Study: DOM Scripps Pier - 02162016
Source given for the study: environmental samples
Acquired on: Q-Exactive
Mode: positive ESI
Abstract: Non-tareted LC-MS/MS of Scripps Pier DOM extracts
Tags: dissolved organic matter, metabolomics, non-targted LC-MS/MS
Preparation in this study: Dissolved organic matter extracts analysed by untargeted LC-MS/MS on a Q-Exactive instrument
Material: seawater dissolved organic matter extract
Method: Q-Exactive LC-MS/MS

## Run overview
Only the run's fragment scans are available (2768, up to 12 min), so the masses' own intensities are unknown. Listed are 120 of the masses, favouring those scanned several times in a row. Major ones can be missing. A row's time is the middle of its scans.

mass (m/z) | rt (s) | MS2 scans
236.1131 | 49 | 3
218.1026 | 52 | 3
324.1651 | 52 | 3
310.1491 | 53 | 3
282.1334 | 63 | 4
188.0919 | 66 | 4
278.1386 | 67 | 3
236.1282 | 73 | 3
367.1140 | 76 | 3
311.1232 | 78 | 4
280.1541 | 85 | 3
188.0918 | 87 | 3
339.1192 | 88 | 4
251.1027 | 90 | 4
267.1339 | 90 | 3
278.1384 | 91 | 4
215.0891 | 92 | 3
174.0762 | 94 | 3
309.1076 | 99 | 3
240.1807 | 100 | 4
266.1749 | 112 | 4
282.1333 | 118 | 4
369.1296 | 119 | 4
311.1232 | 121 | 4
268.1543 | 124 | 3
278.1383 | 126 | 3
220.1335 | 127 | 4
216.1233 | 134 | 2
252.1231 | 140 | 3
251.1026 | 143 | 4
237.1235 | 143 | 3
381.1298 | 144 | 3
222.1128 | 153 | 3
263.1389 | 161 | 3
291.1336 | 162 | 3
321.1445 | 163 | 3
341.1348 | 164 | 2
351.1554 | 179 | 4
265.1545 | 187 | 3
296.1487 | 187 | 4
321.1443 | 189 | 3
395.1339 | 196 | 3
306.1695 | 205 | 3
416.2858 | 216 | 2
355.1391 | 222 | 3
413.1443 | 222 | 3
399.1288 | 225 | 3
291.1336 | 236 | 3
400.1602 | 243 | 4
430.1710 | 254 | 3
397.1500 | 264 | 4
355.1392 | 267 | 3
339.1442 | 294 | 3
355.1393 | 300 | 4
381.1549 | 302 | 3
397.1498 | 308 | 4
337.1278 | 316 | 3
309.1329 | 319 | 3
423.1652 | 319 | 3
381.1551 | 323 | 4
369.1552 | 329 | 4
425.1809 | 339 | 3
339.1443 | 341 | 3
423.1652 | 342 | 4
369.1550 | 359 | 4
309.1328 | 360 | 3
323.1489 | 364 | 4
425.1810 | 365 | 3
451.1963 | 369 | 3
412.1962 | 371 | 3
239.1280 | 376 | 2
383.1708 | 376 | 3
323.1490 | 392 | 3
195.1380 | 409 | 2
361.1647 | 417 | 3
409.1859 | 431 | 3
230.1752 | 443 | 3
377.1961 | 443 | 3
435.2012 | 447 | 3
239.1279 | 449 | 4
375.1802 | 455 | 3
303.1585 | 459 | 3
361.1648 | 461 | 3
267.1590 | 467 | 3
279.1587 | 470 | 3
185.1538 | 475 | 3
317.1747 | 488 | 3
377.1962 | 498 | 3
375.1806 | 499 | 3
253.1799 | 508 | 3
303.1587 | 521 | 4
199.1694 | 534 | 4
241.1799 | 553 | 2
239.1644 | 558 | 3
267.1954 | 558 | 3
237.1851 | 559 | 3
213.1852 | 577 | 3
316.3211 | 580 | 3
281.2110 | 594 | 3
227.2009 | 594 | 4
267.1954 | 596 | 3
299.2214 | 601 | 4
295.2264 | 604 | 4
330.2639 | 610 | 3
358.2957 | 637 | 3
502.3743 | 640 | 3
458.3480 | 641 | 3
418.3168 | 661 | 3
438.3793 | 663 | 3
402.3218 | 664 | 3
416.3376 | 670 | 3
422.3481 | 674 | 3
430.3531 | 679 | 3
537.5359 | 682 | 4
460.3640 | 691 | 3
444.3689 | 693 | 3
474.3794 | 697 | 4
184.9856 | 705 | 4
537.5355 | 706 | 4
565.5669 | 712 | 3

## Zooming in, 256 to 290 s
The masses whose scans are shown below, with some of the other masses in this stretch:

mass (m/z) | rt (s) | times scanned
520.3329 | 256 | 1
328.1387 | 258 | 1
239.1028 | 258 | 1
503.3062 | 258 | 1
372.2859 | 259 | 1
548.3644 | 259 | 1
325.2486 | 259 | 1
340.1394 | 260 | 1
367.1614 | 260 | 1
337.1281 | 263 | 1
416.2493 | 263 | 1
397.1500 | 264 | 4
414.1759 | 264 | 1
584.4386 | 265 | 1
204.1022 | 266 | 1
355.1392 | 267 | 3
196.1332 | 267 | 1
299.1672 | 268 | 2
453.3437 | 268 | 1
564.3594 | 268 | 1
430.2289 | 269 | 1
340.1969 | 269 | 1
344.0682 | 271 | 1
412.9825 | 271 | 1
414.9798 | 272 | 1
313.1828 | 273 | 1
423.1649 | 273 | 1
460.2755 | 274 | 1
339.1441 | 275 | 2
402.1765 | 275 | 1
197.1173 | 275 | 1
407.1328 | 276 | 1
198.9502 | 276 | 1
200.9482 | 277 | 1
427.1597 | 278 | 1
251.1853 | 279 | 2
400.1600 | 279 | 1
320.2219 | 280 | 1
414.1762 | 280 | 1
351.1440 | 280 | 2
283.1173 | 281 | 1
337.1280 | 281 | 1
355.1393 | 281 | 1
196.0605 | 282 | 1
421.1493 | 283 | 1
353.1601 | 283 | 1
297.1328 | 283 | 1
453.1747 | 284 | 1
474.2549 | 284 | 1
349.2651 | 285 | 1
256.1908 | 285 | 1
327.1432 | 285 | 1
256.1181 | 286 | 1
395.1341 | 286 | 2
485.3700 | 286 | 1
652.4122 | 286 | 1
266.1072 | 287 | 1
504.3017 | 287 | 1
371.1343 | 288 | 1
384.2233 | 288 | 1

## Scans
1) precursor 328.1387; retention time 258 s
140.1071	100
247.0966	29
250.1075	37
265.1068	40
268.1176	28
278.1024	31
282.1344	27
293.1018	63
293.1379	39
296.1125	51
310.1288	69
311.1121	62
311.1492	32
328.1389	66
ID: Ion formula C15H22NO7+; adduct and structure open.
Annotated peaks:
- m/z 140.1071 C8H14NO+ (loss of C7H8O6)
- m/z 247.0966 C14H15O4+
- m/z 250.1075 C13H16NO4+ (loss of C2H6O3)
- m/z 265.1068 C14H17O5+ (loss of CH5NO2)
- m/z 268.1176 C13H18NO5+ (loss of C2H4O2)
- m/z 278.1024 C14H16NO5+
- m/z 282.1344 C14H20NO5+ (loss of CH2O2)
- m/z 293.1018 C15H17O6+ (loss of H2O + NH3)
- m/z 296.1125 C14H18NO6+ (loss of CH4O)
- m/z 310.1288 C15H20NO6+ (loss of H2O)
- m/z 311.1121 C15H19O7+ (loss of NH3)
- m/z 328.1389 C15H22NO7+ precursor

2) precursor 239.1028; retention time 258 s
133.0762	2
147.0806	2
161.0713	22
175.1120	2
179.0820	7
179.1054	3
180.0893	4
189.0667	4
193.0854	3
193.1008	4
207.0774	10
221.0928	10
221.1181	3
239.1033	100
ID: C11H15N2O4+; most likely C11H14N2O4 as [M+H]+. No structure assigned.
Structure candidates for C11H14N2O4 [M+H]+, most likely first:
- 3-[5-(3-methoxy-3-oxopropyl)pyrazin-2-yl]propanoic acid, COC(=O)CCc1cnc(CCC(=O)O)cn1 0.17
- none of these 0.83
Annotated peaks:
- m/z 133.0762 C8H9N2+ (loss of C3H6O4)
- m/z 147.0806 C10H11O+ (loss of CH4N2O3)
- m/z 161.0713 C9H9N2O+ (loss of C2H6O3)
- m/z 179.0820 C9H11N2O2+ (loss of C2H4O2)
- m/z 180.0893 C9H12N2O2+•
- m/z 189.0667 C10H9N2O2+
- m/z 207.0774 C10H11N2O3+ (loss of CH4O)
- m/z 221.0928 C11H13N2O3+ (loss of H2O)
- m/z 239.1033 C11H15N2O4+ precursor

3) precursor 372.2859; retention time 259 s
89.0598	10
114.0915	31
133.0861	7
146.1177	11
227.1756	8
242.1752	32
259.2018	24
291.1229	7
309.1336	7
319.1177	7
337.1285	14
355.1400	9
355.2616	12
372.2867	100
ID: C19H38N3O4+; most likely C19H37N3O4 as [M+H]+. No structure assigned.
Structure candidates for C19H37N3O4 [M+H]+, most likely first:
- COC(=O)CCCCCNC(=O)CCCCCNC(=O)CCCCCN (in silico) 0.16
- none of these 0.84
Annotated peaks:
- m/z 114.0915 C6H12NO+
- m/z 146.1177 C7H16NO2+
- m/z 227.1756 C12H23N2O2+ (loss of C7H15NO2)
- m/z 242.1752 C13H24NO3+ (loss of C6H14N2O)
- m/z 259.2018 C13H27N2O3+ (loss of C6H11NO)
- m/z 372.2867 C19H38N3O4+ precursor

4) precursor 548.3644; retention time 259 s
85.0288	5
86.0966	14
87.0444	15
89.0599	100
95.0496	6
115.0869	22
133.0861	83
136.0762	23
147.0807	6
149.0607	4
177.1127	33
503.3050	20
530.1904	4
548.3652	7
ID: Ion formula C24H54NO12+; adduct and structure open. Class: Organooxygen compounds. This scan alone may not settle the call.
Annotated peaks:
- m/z 85.0288 C4H5O2+
- m/z 87.0444 C4H7O2+
- m/z 89.0599 C4H9O2+
- m/z 95.0496 C6H7O+
- m/z 133.0861 C6H13O3+
- m/z 147.0807 C10H11O+
- m/z 149.0607 C9H9O2+
- m/z 177.1127 C8H17O4+
- m/z 503.3050 C22H47O12+ (loss of C2H7N)
- m/z 548.3652 C24H54NO12+ precursor

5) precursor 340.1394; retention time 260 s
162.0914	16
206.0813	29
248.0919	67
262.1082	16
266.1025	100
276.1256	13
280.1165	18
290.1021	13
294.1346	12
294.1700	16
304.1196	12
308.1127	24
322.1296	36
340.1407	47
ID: C16H22NO7+; most likely C16H21NO7 as [M+H]+. No structure assigned.
Annotated peaks:
- m/z 162.0914 C10H12NO+ (loss of C6H10O6)
- m/z 206.0813 C11H12NO3+ (loss of C5H10O4)
- m/z 248.0919 C13H14NO4+ (loss of C3H8O3)
- m/z 262.1082 C14H16NO4+ (loss of C2H6O3)
- m/z 266.1025 C13H16NO5+ (loss of C3H6O2)
- m/z 290.1021 C15H16NO5+
- m/z 294.1346 C15H20NO5+ (loss of CH2O2)
- m/z 308.1127 C15H18NO6+ (loss of CH4O)
- m/z 322.1296 C16H20NO6+ (loss of H2O)
- m/z 340.1407 C16H22NO7+ precursor

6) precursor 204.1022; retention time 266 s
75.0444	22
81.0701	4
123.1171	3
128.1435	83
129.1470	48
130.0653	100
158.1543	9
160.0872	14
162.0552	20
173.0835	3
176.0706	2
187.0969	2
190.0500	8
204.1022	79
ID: C12H14NO2+; most likely C12H13NO2 as [M+H]+. No structure assigned.

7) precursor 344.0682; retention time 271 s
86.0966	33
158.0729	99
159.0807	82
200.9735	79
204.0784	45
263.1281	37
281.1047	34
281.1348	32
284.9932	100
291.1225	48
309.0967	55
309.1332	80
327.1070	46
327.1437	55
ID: Probably not a sample metabolite as such: calcium adduct ion, CaC9H22NO8S+.

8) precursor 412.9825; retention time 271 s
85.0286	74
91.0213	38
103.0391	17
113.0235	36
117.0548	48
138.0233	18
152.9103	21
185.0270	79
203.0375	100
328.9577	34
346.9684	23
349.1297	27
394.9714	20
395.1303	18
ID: Precursor loses H2O to 394.9714. Fragments with one fitting formula: 117.0548 C5H9O3+, 113.0235 C5H5O3+, 103.0391 C4H7O3+, 85.0286 C4H5O2+. No formula scored well. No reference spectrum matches.

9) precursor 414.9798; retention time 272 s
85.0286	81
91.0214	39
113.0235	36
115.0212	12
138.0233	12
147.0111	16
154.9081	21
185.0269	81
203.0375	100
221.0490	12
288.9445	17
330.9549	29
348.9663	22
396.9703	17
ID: Precursor loses H2O to 396.9703. Fragments with one fitting formula: 113.0235 C5H5O3+, 85.0286 C4H5O2+. No formula scored well. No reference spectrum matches.

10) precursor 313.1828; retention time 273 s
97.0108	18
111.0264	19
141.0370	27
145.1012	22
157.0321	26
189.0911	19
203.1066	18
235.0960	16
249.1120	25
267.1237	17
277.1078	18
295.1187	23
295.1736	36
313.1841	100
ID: Tentative composition C17H29O3S+. This scan alone may not settle the call.
Annotated peaks:
- m/z 97.0108 C5H5S+
- m/z 111.0264 C6H7S+
- m/z 141.0370 C7H9OS+ (loss of C10H20O2)
- m/z 145.1012 C11H13+
- m/z 157.0321 C7H9O2S+ (loss of C10H20O)
- m/z 295.1736 C17H27O2S+ (loss of H2O)
- m/z 313.1841 C17H29O3S+ precursor

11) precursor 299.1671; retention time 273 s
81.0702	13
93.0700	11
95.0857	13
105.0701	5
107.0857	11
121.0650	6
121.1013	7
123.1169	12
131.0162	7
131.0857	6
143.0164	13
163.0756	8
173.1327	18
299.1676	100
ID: Tentative composition C16H27O3S+.
Annotated peaks:
- m/z 81.0702 C6H9+
- m/z 93.0700 C7H9+
- m/z 95.0857 C7H11+
- m/z 105.0701 C8H9+ (loss of C8H18O3S)
- m/z 107.0857 C8H11+ (loss of C8H16O3S)
- m/z 121.0650 C8H9O+ (loss of C8H18O2S)
- m/z 121.1013 C9H13+ (loss of C7H14O3S)
- m/z 123.1169 C9H15+ (loss of C7H12O3S)
- m/z 131.0162 C5H7O2S+ (loss of C11H20O)
- m/z 131.0857 C10H11+
- m/z 143.0164 C6H7O2S+ (loss of C10H20O)
- m/z 163.0756 C10H11O2+
- m/z 173.1327 C13H17+
- m/z 299.1676 C16H27O3S+ precursor

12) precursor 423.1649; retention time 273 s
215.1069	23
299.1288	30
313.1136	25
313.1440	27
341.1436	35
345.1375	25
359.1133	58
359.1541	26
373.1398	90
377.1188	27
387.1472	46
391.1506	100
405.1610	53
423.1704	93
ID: No formula scored well. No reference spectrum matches.

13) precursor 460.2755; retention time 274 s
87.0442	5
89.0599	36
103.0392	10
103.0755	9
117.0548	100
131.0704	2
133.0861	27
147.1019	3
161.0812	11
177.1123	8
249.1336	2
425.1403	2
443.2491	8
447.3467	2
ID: Likely COC(=O)COCCOCCOCCOCCOCCOCCOCCOCCO (C19H38O11, [M+NH4]+). Class: Carboxylic acids and derivatives.
Structure candidates for C19H38O11 [M+NH4]+, most likely first:
- COC(=O)COCCOCCOCCOCCOCCOCCOCCOCCO 0.73
- O=C(O)CCOCCOCCOCCOCCOCCOCCOCCOCCO 0.05
- none of these 0.22
Annotated peaks:
- m/z 87.0442 C4H7O2+
- m/z 89.0599 C4H9O2+
- m/z 103.0392 C4H7O3+
- m/z 103.0755 C5H11O2+
- m/z 117.0548 C5H9O3+
- m/z 133.0861 C6H13O3+
- m/z 161.0812 C7H13O4+
- m/z 177.1123 C8H17O4+
- m/z 443.2491 C19H39O11+ (loss of NH3)

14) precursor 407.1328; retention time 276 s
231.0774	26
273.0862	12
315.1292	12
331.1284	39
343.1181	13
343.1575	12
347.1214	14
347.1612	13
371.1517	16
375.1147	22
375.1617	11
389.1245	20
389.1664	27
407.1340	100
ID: Tentative composition C20H23O9+. This scan alone may not settle the call.

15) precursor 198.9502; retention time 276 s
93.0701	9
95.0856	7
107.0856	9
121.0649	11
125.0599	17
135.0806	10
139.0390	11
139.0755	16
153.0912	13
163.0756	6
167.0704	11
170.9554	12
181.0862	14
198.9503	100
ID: Ion formula C6H4BrN2O+; adduct and structure open. Another ion of the same compound would help confirm this.

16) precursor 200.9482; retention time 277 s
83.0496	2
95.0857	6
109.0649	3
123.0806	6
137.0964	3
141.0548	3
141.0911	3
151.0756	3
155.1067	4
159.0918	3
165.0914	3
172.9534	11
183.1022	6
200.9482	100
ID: Precursor loses CO to 172.9534. No formula scored well. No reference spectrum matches.

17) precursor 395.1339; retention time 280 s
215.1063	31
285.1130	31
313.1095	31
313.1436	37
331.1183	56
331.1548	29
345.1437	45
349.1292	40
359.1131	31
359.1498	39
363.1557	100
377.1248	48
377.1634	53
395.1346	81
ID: Tentative composition C19H23O9+.
Annotated peaks:
- m/z 215.1063 C14H15O2+ (loss of C5H8O7)
- m/z 285.1130 C17H17O4+ (loss of C2H6O5)
- m/z 331.1183 C18H19O6+ (loss of CH2O2 + H2O)
- m/z 349.1292 C18H21O7+ (loss of CH2O2)
- m/z 359.1131 C19H19O7+ (loss of 2 H2O)
- m/z 377.1248 C19H21O8+ (loss of H2O)
- m/z 395.1346 C19H23O9+ precursor

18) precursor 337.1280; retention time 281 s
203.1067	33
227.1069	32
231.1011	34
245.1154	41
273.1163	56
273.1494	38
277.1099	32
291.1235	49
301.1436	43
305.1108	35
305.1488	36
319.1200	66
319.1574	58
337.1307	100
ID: Ion formula C17H21O7+; adduct and structure open.
Annotated peaks:
- m/z 203.1067 C13H15O2+ (loss of C4H6O5)
- m/z 227.1069 C15H15O2+ (loss of C2H6O5)
- m/z 231.1011 C14H15O3+ (loss of C3H6O4)
- m/z 291.1235 C16H19O5+ (loss of CH2O2)
- m/z 337.1307 C17H21O7+ precursor

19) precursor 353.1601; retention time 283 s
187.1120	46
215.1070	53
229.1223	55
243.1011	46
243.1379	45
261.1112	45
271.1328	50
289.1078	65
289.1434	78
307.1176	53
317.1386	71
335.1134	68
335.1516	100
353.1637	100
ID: Precursor loses 2 H2O to 317.1386, C2H6O to 307.1176, CH2O2 + H2O to 289.1434. No formula scored well. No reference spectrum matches.

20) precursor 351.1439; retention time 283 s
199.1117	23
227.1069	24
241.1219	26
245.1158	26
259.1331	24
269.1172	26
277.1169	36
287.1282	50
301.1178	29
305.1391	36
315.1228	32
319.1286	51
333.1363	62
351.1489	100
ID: Precursor loses 2 H2O to 315.1228, CH2O2 to 305.1391, CH2O2 + H2O to 287.1282. No formula scored well. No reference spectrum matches.

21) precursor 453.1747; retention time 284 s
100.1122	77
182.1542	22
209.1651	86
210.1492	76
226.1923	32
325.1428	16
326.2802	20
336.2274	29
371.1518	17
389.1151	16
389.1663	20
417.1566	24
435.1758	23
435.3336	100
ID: Tentative composition C22H29O10+. This scan alone may not settle the call. Much of the strong signal is not assigned to this ion.

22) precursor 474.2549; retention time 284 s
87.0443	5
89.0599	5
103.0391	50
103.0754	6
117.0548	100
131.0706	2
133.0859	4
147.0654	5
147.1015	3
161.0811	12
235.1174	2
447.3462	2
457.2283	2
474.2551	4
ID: Likely COC(=O)COCCOCCOCCOCCOCCOCCOCCOCC(=O)O (C19H36O12, [M+NH4]+).
Structure candidates for C19H36O12 [M+NH4]+, most likely first:
- COC(=O)COCCOCCOCCOCCOCCOCCOCCOCC(=O)O 0.72
- none of these 0.28
Annotated peaks:
- m/z 87.0443 C4H7O2+
- m/z 89.0599 C4H9O2+
- m/z 103.0391 C4H7O3+
- m/z 103.0754 C5H11O2+
- m/z 117.0548 C5H9O3+
- m/z 147.0654 C6H11O4+
- m/z 161.0811 C7H13O4+
- m/z 474.2551 C19H40NO12+ precursor

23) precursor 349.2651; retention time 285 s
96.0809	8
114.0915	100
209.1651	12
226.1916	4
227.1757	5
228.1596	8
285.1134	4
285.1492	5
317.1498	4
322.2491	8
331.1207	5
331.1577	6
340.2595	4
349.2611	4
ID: Fragments with one fitting formula: 114.0915 C6H12NO+, 96.0809 C6H10N+. No formula scored well. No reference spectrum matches.

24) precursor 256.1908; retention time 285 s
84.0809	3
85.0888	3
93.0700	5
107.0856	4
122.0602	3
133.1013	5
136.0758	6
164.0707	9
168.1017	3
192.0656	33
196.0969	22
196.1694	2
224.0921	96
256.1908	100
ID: Fragments with one fitting formula: 93.0700 C7H9+. No formula scored well. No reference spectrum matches.

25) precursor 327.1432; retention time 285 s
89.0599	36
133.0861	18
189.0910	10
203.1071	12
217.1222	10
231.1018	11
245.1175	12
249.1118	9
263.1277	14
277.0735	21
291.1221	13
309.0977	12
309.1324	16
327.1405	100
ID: Precursor loses H2O to 309.1324, 2 H2O to 291.1221, CH2O2 + H2O to 263.1277. Fragments with one fitting formula: 133.0861 C6H13O3+, 89.0599 C4H9O2+. Possible markers: 133.0861 (polyethylene glycol unit), 89.0599 (polyethylene glycol unit). No formula scored well. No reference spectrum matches.

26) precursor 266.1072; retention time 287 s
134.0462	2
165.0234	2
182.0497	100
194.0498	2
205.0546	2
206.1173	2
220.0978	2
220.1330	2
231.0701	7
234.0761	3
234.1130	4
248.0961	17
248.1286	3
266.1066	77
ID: Likely CSc1nc(NCC=C(C)CO)c2[nH]cnc2n1 (C11H15N5OS, [M+H]+). Class: Imidazopyrimidines.
Structure candidates for C11H15N5OS [M+H]+, most likely first:
- CSc1nc(NCC=C(C)CO)c2[nH]cnc2n1 0.80
- none of these 0.20
Annotated peaks:
- m/z 182.0497 C6H8N5S+ (loss of C5H8O)
- m/z 231.0701 C11H11N4S+ (loss of H2O + NH3)
- m/z 248.0961 C11H14N5S+ (loss of H2O)
- m/z 266.1066 C11H16N5OS+ precursor

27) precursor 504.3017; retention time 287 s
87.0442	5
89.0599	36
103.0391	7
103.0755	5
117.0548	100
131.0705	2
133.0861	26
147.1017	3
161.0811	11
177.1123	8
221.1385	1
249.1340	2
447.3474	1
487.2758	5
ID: Likely COC(=O)COCCOCCOCCOCCOCCOCCOCCOCCOCCO (C21H42O12, [M+NH4]+).
Structure candidates for C21H42O12 [M+NH4]+, most likely first:
- COC(=O)COCCOCCOCCOCCOCCOCCOCCOCCOCCO 0.78
- none of these 0.22
Annotated peaks:
- m/z 87.0442 C4H7O2+
- m/z 89.0599 C4H9O2+
- m/z 103.0391 C4H7O3+
- m/z 103.0755 C5H11O2+
- m/z 117.0548 C5H9O3+
- m/z 133.0861 C6H13O3+
- m/z 161.0811 C7H13O4+
- m/z 177.1123 C8H17O4+
- m/z 487.2758 C21H43O12+ (loss of NH3)

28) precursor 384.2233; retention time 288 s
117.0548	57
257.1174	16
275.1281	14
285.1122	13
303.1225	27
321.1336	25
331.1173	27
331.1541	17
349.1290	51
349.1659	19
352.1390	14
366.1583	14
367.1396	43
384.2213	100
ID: C16H34NO9+; most likely C16H30O9 as [M+NH4]+. No structure assigned. Much of the strong signal is not assigned to this ion.

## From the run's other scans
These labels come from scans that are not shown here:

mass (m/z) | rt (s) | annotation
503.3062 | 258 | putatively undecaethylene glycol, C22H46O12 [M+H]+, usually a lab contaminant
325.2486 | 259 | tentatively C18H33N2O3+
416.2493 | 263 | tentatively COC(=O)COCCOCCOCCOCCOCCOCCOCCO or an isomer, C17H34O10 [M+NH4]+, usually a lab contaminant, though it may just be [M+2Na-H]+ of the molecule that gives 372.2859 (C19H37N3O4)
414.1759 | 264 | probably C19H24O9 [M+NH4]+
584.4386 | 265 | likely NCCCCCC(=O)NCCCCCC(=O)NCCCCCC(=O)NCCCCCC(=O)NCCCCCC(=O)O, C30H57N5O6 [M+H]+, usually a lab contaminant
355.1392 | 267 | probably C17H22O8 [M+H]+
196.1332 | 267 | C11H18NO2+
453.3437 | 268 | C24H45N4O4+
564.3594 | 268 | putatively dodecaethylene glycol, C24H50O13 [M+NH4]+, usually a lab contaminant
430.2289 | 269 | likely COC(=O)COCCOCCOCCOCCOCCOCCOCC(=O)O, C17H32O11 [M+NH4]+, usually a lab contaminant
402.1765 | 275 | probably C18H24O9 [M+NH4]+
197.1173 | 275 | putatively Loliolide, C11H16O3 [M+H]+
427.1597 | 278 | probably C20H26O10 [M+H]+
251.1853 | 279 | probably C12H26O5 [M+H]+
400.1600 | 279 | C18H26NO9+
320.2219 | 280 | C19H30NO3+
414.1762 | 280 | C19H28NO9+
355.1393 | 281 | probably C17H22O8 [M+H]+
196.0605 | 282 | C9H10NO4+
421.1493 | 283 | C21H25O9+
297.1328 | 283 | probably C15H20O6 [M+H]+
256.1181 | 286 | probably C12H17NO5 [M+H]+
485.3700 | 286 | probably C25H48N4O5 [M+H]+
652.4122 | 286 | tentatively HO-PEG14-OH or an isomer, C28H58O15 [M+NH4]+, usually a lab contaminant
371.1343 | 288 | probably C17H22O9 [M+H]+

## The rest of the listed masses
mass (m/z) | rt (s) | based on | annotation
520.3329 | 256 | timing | probably [M+NH4]+ of the molecule that gives 503.3062 (putatively undecaethylene glycol), usually a lab contaminant
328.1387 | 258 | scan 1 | C15H22NO7+
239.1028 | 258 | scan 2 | probably C11H14N2O4 [M+H]+
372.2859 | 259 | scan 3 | probably C19H37N3O4 [M+H]+
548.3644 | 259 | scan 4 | probably C24H54NO12+, in a PEG-type series, so probably a contaminant
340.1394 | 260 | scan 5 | probably C16H21NO7 [M+H]+
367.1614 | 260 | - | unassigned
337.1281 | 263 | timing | probably [M+H-H2O]+ of the molecule that gives 355.1392 (C17H22O8)
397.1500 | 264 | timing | probably [M+H]+ of the molecule that gives 414.1759 (C19H24O9)
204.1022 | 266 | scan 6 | probably C12H13NO2 [M+H]+
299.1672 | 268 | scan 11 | tentatively C16H27O3S+
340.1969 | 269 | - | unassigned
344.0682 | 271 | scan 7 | probably a calcium adduct ion
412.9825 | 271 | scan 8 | unassigned
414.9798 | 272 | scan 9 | unassigned
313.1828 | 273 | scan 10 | tentatively C17H29O3S+
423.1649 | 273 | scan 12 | unassigned
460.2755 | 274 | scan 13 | likely COC(=O)COCCOCCOCCOCCOCCOCCOCCOCCO, C19H38O11 [M+NH4]+, usually a lab contaminant
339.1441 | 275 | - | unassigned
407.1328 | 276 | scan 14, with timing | tentatively C20H23O9+, though it may just be [M+Na]+ of the molecule that gives 402.1765 (C18H24O9)
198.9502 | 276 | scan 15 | probably C6H4BrN2O+
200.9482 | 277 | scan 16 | unassigned
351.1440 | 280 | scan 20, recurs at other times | unassigned (perhaps background, or a peak's tail)
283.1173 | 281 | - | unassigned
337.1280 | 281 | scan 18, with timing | probably [M+H-H2O]+ of the molecule that gives 355.1393 (C17H22O8)
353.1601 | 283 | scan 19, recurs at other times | unassigned (perhaps background, or a peak's tail)
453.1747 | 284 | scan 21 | tentatively C22H29O10+ (the spectrum may be mixed)
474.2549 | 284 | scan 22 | likely COC(=O)COCCOCCOCCOCCOCCOCCOCCOCC(=O)O, C19H36O12 [M+NH4]+, usually a lab contaminant
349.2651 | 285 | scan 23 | unassigned
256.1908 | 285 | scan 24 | unassigned
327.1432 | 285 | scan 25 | unassigned
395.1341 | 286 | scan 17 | tentatively C19H23O9+
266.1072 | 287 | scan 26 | likely CSc1nc(NCC=C(C)CO)c2[nH]cnc2n1, C11H15N5OS [M+H]+
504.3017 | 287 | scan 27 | likely COC(=O)COCCOCCOCCOCCOCCOCCOCCOCCOCCO, C21H42O12 [M+NH4]+, usually a lab contaminant
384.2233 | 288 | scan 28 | probably C16H30O9 [M+NH4]+ (the spectrum may be mixed)

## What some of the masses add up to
- At 258 s, 2 masses probably come from one molecule, putatively undecaethylene glycol (C22H46O12), usually a lab contaminant: 503.3062 [M+H]+ and 520.3329 [M+NH4]+.
- At 264 s, 2 masses probably come from one molecule, C19H24O9: 414.1759 [M+NH4]+ and 397.1500 [M+H]+.
- At 267 s, 2 masses probably come from one molecule, C17H22O8: 355.1392 [M+H]+ and 337.1281 [M+H-H2O]+.
- At 281 s, 2 masses probably come from one molecule, C17H22O8: 355.1393 [M+H]+ and 337.1280 [M+H-H2O]+.